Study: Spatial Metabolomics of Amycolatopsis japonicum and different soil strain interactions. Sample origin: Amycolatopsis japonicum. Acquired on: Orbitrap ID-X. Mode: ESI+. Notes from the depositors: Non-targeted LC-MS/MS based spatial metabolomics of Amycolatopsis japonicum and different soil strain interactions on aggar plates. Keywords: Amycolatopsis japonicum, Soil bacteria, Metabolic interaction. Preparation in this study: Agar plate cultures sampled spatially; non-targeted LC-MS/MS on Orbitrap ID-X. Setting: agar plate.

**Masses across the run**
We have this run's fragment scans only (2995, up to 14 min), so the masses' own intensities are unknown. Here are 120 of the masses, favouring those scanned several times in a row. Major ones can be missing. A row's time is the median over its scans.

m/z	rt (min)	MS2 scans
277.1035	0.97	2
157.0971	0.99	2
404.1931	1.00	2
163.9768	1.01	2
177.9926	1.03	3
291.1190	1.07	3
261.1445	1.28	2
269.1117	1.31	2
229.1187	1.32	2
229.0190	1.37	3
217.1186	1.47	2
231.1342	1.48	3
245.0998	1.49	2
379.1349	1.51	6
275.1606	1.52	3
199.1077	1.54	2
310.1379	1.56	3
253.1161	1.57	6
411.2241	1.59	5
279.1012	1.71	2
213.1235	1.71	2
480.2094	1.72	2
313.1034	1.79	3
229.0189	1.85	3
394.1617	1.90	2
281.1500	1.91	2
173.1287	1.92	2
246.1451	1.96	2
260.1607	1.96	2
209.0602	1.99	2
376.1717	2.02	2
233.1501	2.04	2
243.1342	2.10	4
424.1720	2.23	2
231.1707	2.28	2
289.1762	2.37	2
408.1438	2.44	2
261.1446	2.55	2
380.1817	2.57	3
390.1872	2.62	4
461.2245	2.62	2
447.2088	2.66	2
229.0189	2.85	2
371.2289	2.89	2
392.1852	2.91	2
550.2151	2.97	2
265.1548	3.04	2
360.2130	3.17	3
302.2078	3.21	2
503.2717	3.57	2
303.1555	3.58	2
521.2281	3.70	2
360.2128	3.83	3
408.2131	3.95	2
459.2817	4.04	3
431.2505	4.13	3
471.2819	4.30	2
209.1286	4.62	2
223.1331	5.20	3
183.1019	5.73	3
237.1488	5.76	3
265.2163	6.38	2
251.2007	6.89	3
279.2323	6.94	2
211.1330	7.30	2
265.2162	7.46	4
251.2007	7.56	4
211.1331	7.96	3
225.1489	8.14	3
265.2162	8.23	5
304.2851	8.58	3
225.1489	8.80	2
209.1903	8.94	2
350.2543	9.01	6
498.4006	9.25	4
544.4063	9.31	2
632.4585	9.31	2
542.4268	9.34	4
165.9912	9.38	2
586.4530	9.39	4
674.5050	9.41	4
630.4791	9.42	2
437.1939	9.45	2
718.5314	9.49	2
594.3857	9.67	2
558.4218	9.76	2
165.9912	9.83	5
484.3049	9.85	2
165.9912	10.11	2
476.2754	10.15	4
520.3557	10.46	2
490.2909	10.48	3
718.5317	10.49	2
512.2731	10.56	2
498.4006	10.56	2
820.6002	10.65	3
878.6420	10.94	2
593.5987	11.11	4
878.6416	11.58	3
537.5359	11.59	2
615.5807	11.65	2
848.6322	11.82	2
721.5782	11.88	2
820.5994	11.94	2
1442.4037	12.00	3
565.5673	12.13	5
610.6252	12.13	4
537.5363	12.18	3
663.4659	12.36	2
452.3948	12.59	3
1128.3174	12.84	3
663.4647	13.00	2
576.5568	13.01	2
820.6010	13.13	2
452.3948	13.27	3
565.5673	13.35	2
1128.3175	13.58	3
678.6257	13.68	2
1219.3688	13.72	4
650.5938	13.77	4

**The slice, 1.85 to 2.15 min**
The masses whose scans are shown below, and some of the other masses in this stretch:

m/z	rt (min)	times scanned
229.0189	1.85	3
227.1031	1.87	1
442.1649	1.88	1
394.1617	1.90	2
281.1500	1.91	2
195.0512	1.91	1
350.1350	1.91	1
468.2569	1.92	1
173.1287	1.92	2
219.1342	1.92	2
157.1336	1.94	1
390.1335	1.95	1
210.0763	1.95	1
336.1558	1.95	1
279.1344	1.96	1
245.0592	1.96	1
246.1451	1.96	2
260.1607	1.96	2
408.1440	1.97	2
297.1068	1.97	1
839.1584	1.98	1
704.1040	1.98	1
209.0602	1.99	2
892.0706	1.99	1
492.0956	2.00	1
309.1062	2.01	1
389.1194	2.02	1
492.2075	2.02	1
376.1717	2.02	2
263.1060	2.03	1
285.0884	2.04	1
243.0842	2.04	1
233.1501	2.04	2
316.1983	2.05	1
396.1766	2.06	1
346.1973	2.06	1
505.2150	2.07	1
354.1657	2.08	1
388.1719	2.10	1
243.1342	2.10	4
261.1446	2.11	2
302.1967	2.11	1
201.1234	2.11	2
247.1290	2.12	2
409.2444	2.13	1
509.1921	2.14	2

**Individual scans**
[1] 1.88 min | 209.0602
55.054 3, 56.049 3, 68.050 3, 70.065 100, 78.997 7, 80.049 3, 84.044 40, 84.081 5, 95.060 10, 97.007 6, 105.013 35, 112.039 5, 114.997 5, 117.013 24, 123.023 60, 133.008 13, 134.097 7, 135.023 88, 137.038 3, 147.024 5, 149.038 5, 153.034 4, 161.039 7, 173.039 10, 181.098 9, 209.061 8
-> Mass differences fit 2 H2O to 173.039. Fragments with one fitting formula: 134.097 C9H12N+, 95.060 C5H7N2+, 84.044 C4H6NO+, 70.065 C4H8N+.

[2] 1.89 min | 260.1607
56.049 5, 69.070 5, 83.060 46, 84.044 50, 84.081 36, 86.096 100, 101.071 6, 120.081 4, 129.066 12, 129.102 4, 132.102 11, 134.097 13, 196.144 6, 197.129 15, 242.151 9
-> Likely formula C11H21N3O4 ([M+H]+, ion C11H22N3O4+). Confidence 0.95.
Assigned peaks: 56.049 C3H6N+; 69.070 C5H9+; 83.060 C4H7N2+; 84.044 C4H6NO+; 84.081 C5H10N+; 86.096 C5H12N+; 101.071 C4H9N2O+; 129.066 C5H9N2O2+; 132.102 C6H14NO2+; 134.097 C9H12N+; 196.144 C10H18N3O+; 197.129 C10H17N2O2+; 242.151 C11H20N3O3+

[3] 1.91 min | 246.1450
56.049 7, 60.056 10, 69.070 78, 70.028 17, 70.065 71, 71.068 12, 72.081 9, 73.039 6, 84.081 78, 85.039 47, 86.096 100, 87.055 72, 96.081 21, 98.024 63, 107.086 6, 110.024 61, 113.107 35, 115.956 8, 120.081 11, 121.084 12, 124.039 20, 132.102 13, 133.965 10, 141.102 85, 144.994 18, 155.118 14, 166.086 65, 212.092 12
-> Likely formula C10H19N3O4 ([M+H]+, ion C10H20N3O4+). Confidence 0.97. Class: Carboxylic acids and derivatives.
Assigned peaks: 56.049 C3H6N+; 69.070 C5H9+; 70.028 C3H4NO+; 70.065 C4H8N+; 72.081 C4H10N+; 73.039 C2H5N2O+; 84.081 C5H10N+; 85.039 C3H5N2O+; 86.096 C5H12N+; 87.055 C3H7N2O+; 96.081 C6H10N+; 98.024 C4H4NO2+; 107.086 C8H11+; 110.024 C5H4NO2+; 113.107 C6H13N2+; 120.081 C8H10N+; 124.039 C6H6NO2+; 132.102 C6H14NO2+; 141.102 C7H13N2O+; 155.118 C8H15N2O+; 166.086 C9H12NO2+

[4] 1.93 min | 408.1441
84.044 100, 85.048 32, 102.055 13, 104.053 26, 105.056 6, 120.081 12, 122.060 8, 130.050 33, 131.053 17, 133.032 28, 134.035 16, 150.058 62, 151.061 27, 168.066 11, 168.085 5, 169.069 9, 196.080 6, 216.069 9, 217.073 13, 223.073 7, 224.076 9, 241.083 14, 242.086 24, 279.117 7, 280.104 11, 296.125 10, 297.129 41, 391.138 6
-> Likely formula C15H25N3O8S ([M+H]+, ion C15H26N3O8S+). Confidence 0.98.
Assigned peaks: 84.044 C4H6NO+; 102.055 C4H8NO2+; 104.053 C4H10NS+; 120.081 C8H10N+; 122.060 C7H8NO+; 130.050 C5H8NO3+; 131.053 C6H11OS+; 133.032 C5H9O2S+; 134.035 C6H4N3O+; 150.058 C5H12NO2S+; 168.066 C8H10NO3+; 168.085 C9H14NS+; 196.080 C10H14NOS+; 216.069 C9H14NO3S+; 217.073 C12H11NO3+•; 224.076 C7H14NO7+; 241.083 C10H13N2O5+; 242.086 C7H16NO8+; 279.117 C14H19N2O2S+; 280.104 C13H16N2O5+•; 297.129 C10H21N2O8+
Possible structures for C15H25N3O8S [M+H]+ (probability): gamma-Glutamyl-gamma-glutamyl-methionine, CSCCC(NC(=O)CCC(NC(=O)CCC(N)C(=O)O)C(=O)O)C(=O)O 0.18; CSCCC(NC(=O)CCC(NC(=O)C(N)CCC(=O)O)C(=O)O)C(=O)O (in silico) 0.05; CSCCC(NC(=O)C(CCC(=O)O)NC(=O)CCC(N)C(=O)O)C(=O)O (in silico) 0.05; none of these 0.72

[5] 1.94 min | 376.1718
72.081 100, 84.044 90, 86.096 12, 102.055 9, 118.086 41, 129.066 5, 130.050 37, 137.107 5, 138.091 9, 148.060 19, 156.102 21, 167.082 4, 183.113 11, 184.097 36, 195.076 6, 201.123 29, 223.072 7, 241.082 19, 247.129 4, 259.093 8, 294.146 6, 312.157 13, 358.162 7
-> Likely formula C15H25N3O8 ([M+H]+, ion C15H26N3O8+). Confidence 1.00.
Assigned peaks: 72.081 C4H10N+; 84.044 C4H6NO+; 86.096 C5H12N+; 102.055 C4H8NO2+; 118.086 C5H12NO2+; 129.066 C5H9N2O2+; 130.050 C5H8NO3+; 137.107 C8H13N2+; 138.091 C8H12NO+; 148.060 C5H10NO4+; 156.102 C8H14NO2+; 183.113 C9H15N2O2+; 184.097 C9H14NO3+; 195.076 C9H11N2O3+; 201.123 C9H17N2O3+; 241.082 C10H13N2O5+; 259.093 C10H15N2O6+
Possible structures for C15H25N3O8 [M+H]+ (probability): Glu-Glu-Val, CC(C)C(NC(=O)C(CCC(=O)O)NC(=O)C(N)CCC(=O)O)C(=O)O 0.06; CC(C)C(NC(=O)CCC(N)C(=O)NC(CCC(=O)O)C(=O)O)C(=O)O (in silico) 0.05; none of these 0.89

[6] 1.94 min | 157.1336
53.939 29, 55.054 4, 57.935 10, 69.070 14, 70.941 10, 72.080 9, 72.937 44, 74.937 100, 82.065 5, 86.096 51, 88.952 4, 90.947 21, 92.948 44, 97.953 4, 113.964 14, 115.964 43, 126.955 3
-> Composition C8H17N2O+; not identified further. A better scan would help confirm this. Much of the strong signal is not assigned to this ion.

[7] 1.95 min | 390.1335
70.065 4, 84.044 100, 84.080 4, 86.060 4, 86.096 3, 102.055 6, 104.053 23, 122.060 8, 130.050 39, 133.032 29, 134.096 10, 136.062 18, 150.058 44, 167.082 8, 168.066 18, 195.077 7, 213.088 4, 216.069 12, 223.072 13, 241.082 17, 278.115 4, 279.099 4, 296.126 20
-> Comes out with scan 4, and the two masses fit one molecule, C15H25N3O8S, as [M+H]+ there and [M+H-H2O]+ here. That would make the ion C15H24N3O7S+.
Assigned peaks: 70.065 C4H8N+; 84.044 C4H6NO+; 84.080 C5H10N+; 86.060 C4H8NO+; 102.055 C4H8NO2+; 104.053 C4H10NS+; 122.060 C7H8NO+; 130.050 C5H8NO3+; 133.032 C5H9O2S+; 134.096 C9H12N+; 150.058 C5H12NO2S+; 167.082 C8H11N2O2+; 168.066 C8H10NO3+; 195.077 C9H11N2O3+; 213.088 C9H13N2O4+; 216.069 C9H14NO3S+; 223.072 C10H11N2O4+; 241.082 C10H13N2O5+

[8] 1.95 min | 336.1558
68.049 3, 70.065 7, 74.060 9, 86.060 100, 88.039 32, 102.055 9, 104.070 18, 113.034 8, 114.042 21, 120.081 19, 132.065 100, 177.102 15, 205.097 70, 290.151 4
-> Likely formula C16H21N3O5 ([M+H]+, ion C16H22N3O5+). Confidence 0.86.
Assigned peaks: 70.065 C4H8N+; 74.060 C3H8NO+; 86.060 C4H8NO+; 88.039 C3H6NO2+; 102.055 C4H8NO2+; 104.070 C4H10NO2+; 113.034 C4H5N2O2+; 120.081 C8H10N+; 132.065 C5H10NO3+; 177.102 C10H13N2O+; 205.097 C11H13N2O2+; 290.151 C15H20N3O3+

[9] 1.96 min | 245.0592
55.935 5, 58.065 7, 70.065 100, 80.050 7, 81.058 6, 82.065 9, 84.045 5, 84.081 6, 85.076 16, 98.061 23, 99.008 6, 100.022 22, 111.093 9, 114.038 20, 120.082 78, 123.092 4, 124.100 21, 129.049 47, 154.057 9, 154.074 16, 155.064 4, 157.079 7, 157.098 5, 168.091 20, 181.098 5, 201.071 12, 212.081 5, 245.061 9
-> Fragments with one fitting formula: 157.098 C7H13N2O2+, 98.061 C5H8NO+, 85.076 C4H9N2+, 84.081 C5H10N+, 84.045 C4H6NO+, 82.065 C5H8N+, 80.050 C5H6N+, 70.065 C4H8N+, 58.065 C3H8N+.

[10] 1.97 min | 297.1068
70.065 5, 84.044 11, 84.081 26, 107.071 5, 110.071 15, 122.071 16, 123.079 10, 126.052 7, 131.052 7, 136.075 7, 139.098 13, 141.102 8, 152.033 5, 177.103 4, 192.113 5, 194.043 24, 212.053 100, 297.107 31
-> Likely formula C11H18N2O6 ([M+Na]+, ion C11H18N2NaO6+). Confidence 0.90.
Assigned peaks: 70.065 C4H8N+; 84.044 C4H6NO+; 84.081 C5H10N+; 107.071 C4H11O3+; 123.079 C6H12NaO+; 126.052 C4H9NNaO2+; 136.075 C8H10NO+; 141.102 C7H13N2O+; 152.033 C5H7NNaO3+; 177.103 C10H13N2O+; 194.043 C7H9NNaO4+; 212.053 C7H11NNaO5+; 297.107 C11H18N2NaO6+ (precursor)
Possible structures for C11H18N2O6 [M+Na]+ (probability): CCC(NC(=O)C(CCC(=O)O)NC(C)=O)C(=O)O (in silico) 0.09; CCC(NC(=O)CCC(NC(C)=O)C(=O)O)C(=O)O (in silico) 0.03; none of these 0.88

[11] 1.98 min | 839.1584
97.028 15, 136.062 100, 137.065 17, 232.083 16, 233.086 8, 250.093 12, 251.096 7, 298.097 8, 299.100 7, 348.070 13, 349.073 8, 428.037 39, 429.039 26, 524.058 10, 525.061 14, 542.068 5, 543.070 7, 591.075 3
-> Fragments with one fitting formula: 136.062 C5H6N5+, 97.028 C5H5O2+.

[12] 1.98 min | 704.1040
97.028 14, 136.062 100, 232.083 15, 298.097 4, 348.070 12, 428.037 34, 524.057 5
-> Fragments with one fitting formula: 136.062 C5H6N5+, 97.028 C5H5O2+.

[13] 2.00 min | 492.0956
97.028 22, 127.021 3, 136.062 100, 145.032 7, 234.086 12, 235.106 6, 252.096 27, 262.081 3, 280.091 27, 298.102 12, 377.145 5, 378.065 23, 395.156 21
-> Best ion formula, uncertain: C16H23N5O9PS+. Another ion of the same compound would help confirm this. Confidence 0.80.
Assigned peaks: 97.028 C5H5O2+; 136.062 C5H6N5+; 145.032 C6H9O2S+; 234.086 C11H12N3O3+; 378.065 C13H19N2O7PS+•

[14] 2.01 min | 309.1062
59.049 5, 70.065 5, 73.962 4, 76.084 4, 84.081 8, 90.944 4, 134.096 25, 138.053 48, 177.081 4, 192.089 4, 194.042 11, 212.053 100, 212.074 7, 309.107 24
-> Likely formula C12H18N2O6 ([M+Na]+, ion C12H18N2NaO6+). Confidence 0.98.
Assigned peaks: 59.049 C3H7O+; 70.065 C4H8N+; 84.081 C5H10N+; 134.096 C9H12N+; 138.053 C5H9NNaO2+; 194.042 C7H9NNaO4+; 212.053 C7H11NNaO5+; 309.107 C12H18N2NaO6+ (precursor)
Possible structures for C12H18N2O6 [M+Na]+ (probability): CC(=O)NC(CCC(=O)O)C(=O)N1CCCC1C(=O)O (in silico) 0.21; none of these 0.79

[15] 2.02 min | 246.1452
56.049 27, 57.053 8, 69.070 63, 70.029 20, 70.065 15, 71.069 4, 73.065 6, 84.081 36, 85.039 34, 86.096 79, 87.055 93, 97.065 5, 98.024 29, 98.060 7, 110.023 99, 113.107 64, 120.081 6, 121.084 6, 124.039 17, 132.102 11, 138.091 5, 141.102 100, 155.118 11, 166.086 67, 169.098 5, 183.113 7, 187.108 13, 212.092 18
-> Likely formula C10H19N3O4 ([M+H]+, ion C10H20N3O4+). Confidence 0.96. Class: Carboxylic acids and derivatives.
Assigned peaks: 56.049 C3H6N+; 69.070 C5H9+; 70.029 C3H4NO+; 70.065 C4H8N+; 73.065 C4H9O+; 84.081 C5H10N+; 85.039 C3H5N2O+; 86.096 C5H12N+; 87.055 C3H7N2O+; 97.065 C6H9O+; 98.024 C4H4NO2+; 98.060 C5H8NO+; 110.023 C5H4NO2+; 113.107 C6H13N2+; 120.081 C8H10N+; 124.039 C6H6NO2+; 132.102 C6H14NO2+; 138.091 C8H12NO+; 141.102 C7H13N2O+; 155.118 C8H15N2O+; 166.086 C9H12NO2+; 169.098 C8H13N2O2+; 183.113 C9H15N2O2+; 187.108 C8H15N2O3+
Possible structures for C10H19N3O4 [M+H]+ (probability): Asparaginyl-Isoleucine, CCC(C)C(NC(=O)C(N)CC(N)=O)C(=O)O 0.18; Asn-Leu, CC(C)CC(NC(=O)C(N)CC(N)=O)C(=O)O 0.04; none of these 0.78

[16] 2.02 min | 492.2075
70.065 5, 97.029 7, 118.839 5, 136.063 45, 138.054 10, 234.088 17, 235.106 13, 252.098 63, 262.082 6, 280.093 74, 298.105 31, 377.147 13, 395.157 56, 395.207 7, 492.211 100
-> Fragments with one fitting formula: 97.029 C5H5O2+, 70.065 C4H8N+.

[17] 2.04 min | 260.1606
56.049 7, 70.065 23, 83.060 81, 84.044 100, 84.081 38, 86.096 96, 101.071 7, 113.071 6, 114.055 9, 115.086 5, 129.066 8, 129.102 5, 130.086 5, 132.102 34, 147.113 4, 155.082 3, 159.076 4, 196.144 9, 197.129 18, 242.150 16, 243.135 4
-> Likely formula C11H21N3O4 ([M+H]+, ion C11H22N3O4+). Confidence 0.95. Class: Carboxylic acids and derivatives.
Assigned peaks: 56.049 C3H6N+; 70.065 C4H8N+; 83.060 C4H7N2+; 84.044 C4H6NO+; 84.081 C5H10N+; 86.096 C5H12N+; 101.071 C4H9N2O+; 113.071 C5H9N2O+; 114.055 C5H8NO2+; 115.086 C5H11N2O+; 129.066 C5H9N2O2+; 129.102 C6H13N2O+; 130.086 C6H12NO2+; 132.102 C6H14NO2+; 159.076 C6H11N2O3+; 196.144 C10H18N3O+; 197.129 C10H17N2O2+; 242.150 C11H20N3O3+; 243.135 C11H19N2O4+

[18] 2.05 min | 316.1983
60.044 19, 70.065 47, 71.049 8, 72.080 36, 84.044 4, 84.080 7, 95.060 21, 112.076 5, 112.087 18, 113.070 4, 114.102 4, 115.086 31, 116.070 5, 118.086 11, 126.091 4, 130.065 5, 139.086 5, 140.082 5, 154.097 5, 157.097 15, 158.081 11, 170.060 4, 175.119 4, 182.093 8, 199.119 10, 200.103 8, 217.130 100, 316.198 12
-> Likely formula C13H25N5O4 ([M+H]+, ion C13H26N5O4+). Confidence 1.00.
Assigned peaks: 60.044 C2H6NO+; 70.065 C4H8N+; 71.049 C4H7O+; 72.080 C4H10N+; 84.080 C5H10N+; 95.060 C5H7N2+; 112.076 C6H10NO+; 112.087 C5H10N3+; 113.070 C5H9N2O+; 114.102 C5H12N3+; 115.086 C5H11N2O+; 116.070 C5H10NO2+; 118.086 C5H12NO2+; 130.065 C9H8N+; 139.086 C7H11N2O+; 140.082 C6H10N3O+; 154.097 C7H12N3O+; 157.097 C7H13N2O2+; 158.081 C7H12NO3+; 170.060 C11H8NO+; 182.093 C8H12N3O2+; 199.119 C8H15N4O2+; 200.103 C8H14N3O3+; 217.130 C8H17N4O3+; 316.198 C13H26N5O4+ (precursor)
Possible structures for C13H25N5O4 [M+H]+ (probability): CC(=O)NC(CCCN=C(N)N)C(=O)NC(C(=O)O)C(C)C 0.20; none of these 0.80

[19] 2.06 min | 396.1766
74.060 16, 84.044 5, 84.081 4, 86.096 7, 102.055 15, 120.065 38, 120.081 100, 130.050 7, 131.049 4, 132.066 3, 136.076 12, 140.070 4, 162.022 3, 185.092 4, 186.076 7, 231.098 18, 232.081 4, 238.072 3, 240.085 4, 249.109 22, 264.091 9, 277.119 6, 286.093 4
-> Likely formula C18H25N3O7 ([M+H]+, ion C18H26N3O7+). Confidence 1.00.
Assigned peaks: 74.060 C3H8NO+; 84.044 C4H6NO+; 86.096 C5H12N+; 102.055 C4H8NO2+; 120.065 C4H10NO3+; 120.081 C8H10N+; 130.050 C5H8NO3+; 131.049 C9H7O+; 136.076 C8H10NO+; 140.070 C7H10NO2+; 186.076 C8H12NO4+; 231.098 C9H15N2O5+; 232.081 C9H14NO6+; 249.109 C9H17N2O6+; 277.119 C14H17N2O4+
Possible structures for C18H25N3O7 [M+H]+ (probability): CC(O)C(NC(=O)CCC(NC(=O)C(N)Cc1ccccc1)C(=O)O)C(=O)O (in silico) 0.12; Phe-Glu-Thr, CC(O)C(NC(=O)C(CCC(=O)O)NC(=O)C(N)Cc1ccccc1)C(=O)O 0.03; none of these 0.85

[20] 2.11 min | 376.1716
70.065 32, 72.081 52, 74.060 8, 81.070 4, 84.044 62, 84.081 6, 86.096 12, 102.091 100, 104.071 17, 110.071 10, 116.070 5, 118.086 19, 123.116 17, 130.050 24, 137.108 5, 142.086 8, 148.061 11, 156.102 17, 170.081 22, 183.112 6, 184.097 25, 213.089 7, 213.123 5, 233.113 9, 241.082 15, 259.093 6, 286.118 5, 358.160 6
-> Composition C15H26N3O8+; not identified further. Confidence 0.97.
Assigned peaks: 70.065 C4H8N+; 72.081 C4H10N+; 74.060 C3H8NO+; 81.070 C6H9+; 84.044 C4H6NO+; 84.081 C5H10N+; 86.096 C5H12N+; 102.091 C5H12NO+; 104.071 C4H10NO2+; 110.071 C5H8N3+; 116.070 C5H10NO2+; 118.086 C5H12NO2+; 123.116 C9H15+; 130.050 C5H8NO3+; 137.108 C8H13N2+; 142.086 C7H12NO2+; 148.061 C5H10NO4+; 156.102 C8H14NO2+; 170.081 C8H12NO3+; 183.112 C9H15N2O2+; 184.097 C9H14NO3+; 213.123 C10H17N2O3+; 233.113 C9H17N2O5+; 241.082 C10H13N2O5+; 259.093 C10H15N2O6+; 286.118 C15H16N3O3+; 358.160 C15H24N3O7+

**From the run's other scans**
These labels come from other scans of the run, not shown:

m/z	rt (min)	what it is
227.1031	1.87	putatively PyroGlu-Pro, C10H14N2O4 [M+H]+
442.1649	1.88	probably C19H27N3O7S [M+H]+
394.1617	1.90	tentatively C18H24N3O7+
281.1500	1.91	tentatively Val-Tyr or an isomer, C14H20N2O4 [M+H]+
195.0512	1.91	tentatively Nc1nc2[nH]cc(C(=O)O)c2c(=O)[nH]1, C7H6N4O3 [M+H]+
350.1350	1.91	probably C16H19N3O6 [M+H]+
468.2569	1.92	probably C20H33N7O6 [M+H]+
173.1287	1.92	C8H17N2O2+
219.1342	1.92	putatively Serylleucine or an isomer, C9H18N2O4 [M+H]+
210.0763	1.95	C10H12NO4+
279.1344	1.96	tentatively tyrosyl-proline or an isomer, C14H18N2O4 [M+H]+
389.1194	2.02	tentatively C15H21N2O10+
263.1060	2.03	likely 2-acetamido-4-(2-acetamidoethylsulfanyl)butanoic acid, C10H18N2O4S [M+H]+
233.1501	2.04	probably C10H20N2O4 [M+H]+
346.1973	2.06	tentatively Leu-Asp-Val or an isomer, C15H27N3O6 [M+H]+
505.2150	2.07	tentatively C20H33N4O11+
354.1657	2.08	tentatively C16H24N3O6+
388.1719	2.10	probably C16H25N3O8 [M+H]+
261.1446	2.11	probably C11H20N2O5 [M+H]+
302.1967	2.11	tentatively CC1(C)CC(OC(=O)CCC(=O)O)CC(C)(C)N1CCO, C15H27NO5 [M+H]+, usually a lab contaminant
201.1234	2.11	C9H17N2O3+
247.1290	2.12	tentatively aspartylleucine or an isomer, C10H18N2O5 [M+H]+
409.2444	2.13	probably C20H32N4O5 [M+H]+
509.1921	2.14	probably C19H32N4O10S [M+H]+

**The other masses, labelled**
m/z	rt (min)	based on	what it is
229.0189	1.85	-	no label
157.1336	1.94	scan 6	probably C8H17N2O+ (the spectrum may be mixed)
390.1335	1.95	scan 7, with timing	probably [M+H-H2O]+ of the molecule that gives 408.1440 (C15H25N3O8S)
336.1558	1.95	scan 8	probably C16H21N3O5 [M+H]+
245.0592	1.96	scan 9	no label
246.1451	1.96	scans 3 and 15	probably C10H19N3O4 [M+H]+
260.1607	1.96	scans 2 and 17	probably C11H21N3O4 [M+H]+
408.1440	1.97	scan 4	probably C15H25N3O8S [M+H]+
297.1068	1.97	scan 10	probably C11H18N2O6 [M+Na]+
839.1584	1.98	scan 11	no label
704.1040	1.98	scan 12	no label
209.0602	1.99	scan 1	no label
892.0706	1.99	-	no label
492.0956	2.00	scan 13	tentatively C16H23N5O9PS+
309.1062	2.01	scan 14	probably C12H18N2O6 [M+Na]+
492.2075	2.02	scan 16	no label
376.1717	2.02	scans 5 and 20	probably C15H25N3O8 [M+H]+
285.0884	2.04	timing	probably [M+Na]+ of the molecule that gives 263.1060 (C10H18N2O4S)
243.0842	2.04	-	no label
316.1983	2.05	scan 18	probably C13H25N5O4 [M+H]+
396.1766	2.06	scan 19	probably C18H25N3O7 [M+H]+
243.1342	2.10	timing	probably [M+H-H2O]+ of the molecule that gives 261.1446 (C11H20N2O5)

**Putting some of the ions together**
- At 1.97 min, 2 masses probably come from one molecule, C15H25N3O8S: 408.1440 [M+H]+ and 390.1335 [M+H-H2O]+.
- At 2.03 min, 2 masses probably come from one molecule, likely 2-acetamido-4-(2-acetamidoethylsulfanyl)butanoic acid (C10H18N2O4S): 263.1060 [M+H]+ and 285.0884 [M+Na]+.
- At 2.11 min, 2 masses probably come from one molecule, C11H20N2O5: 261.1446 [M+H]+ and 243.1342 [M+H-H2O]+.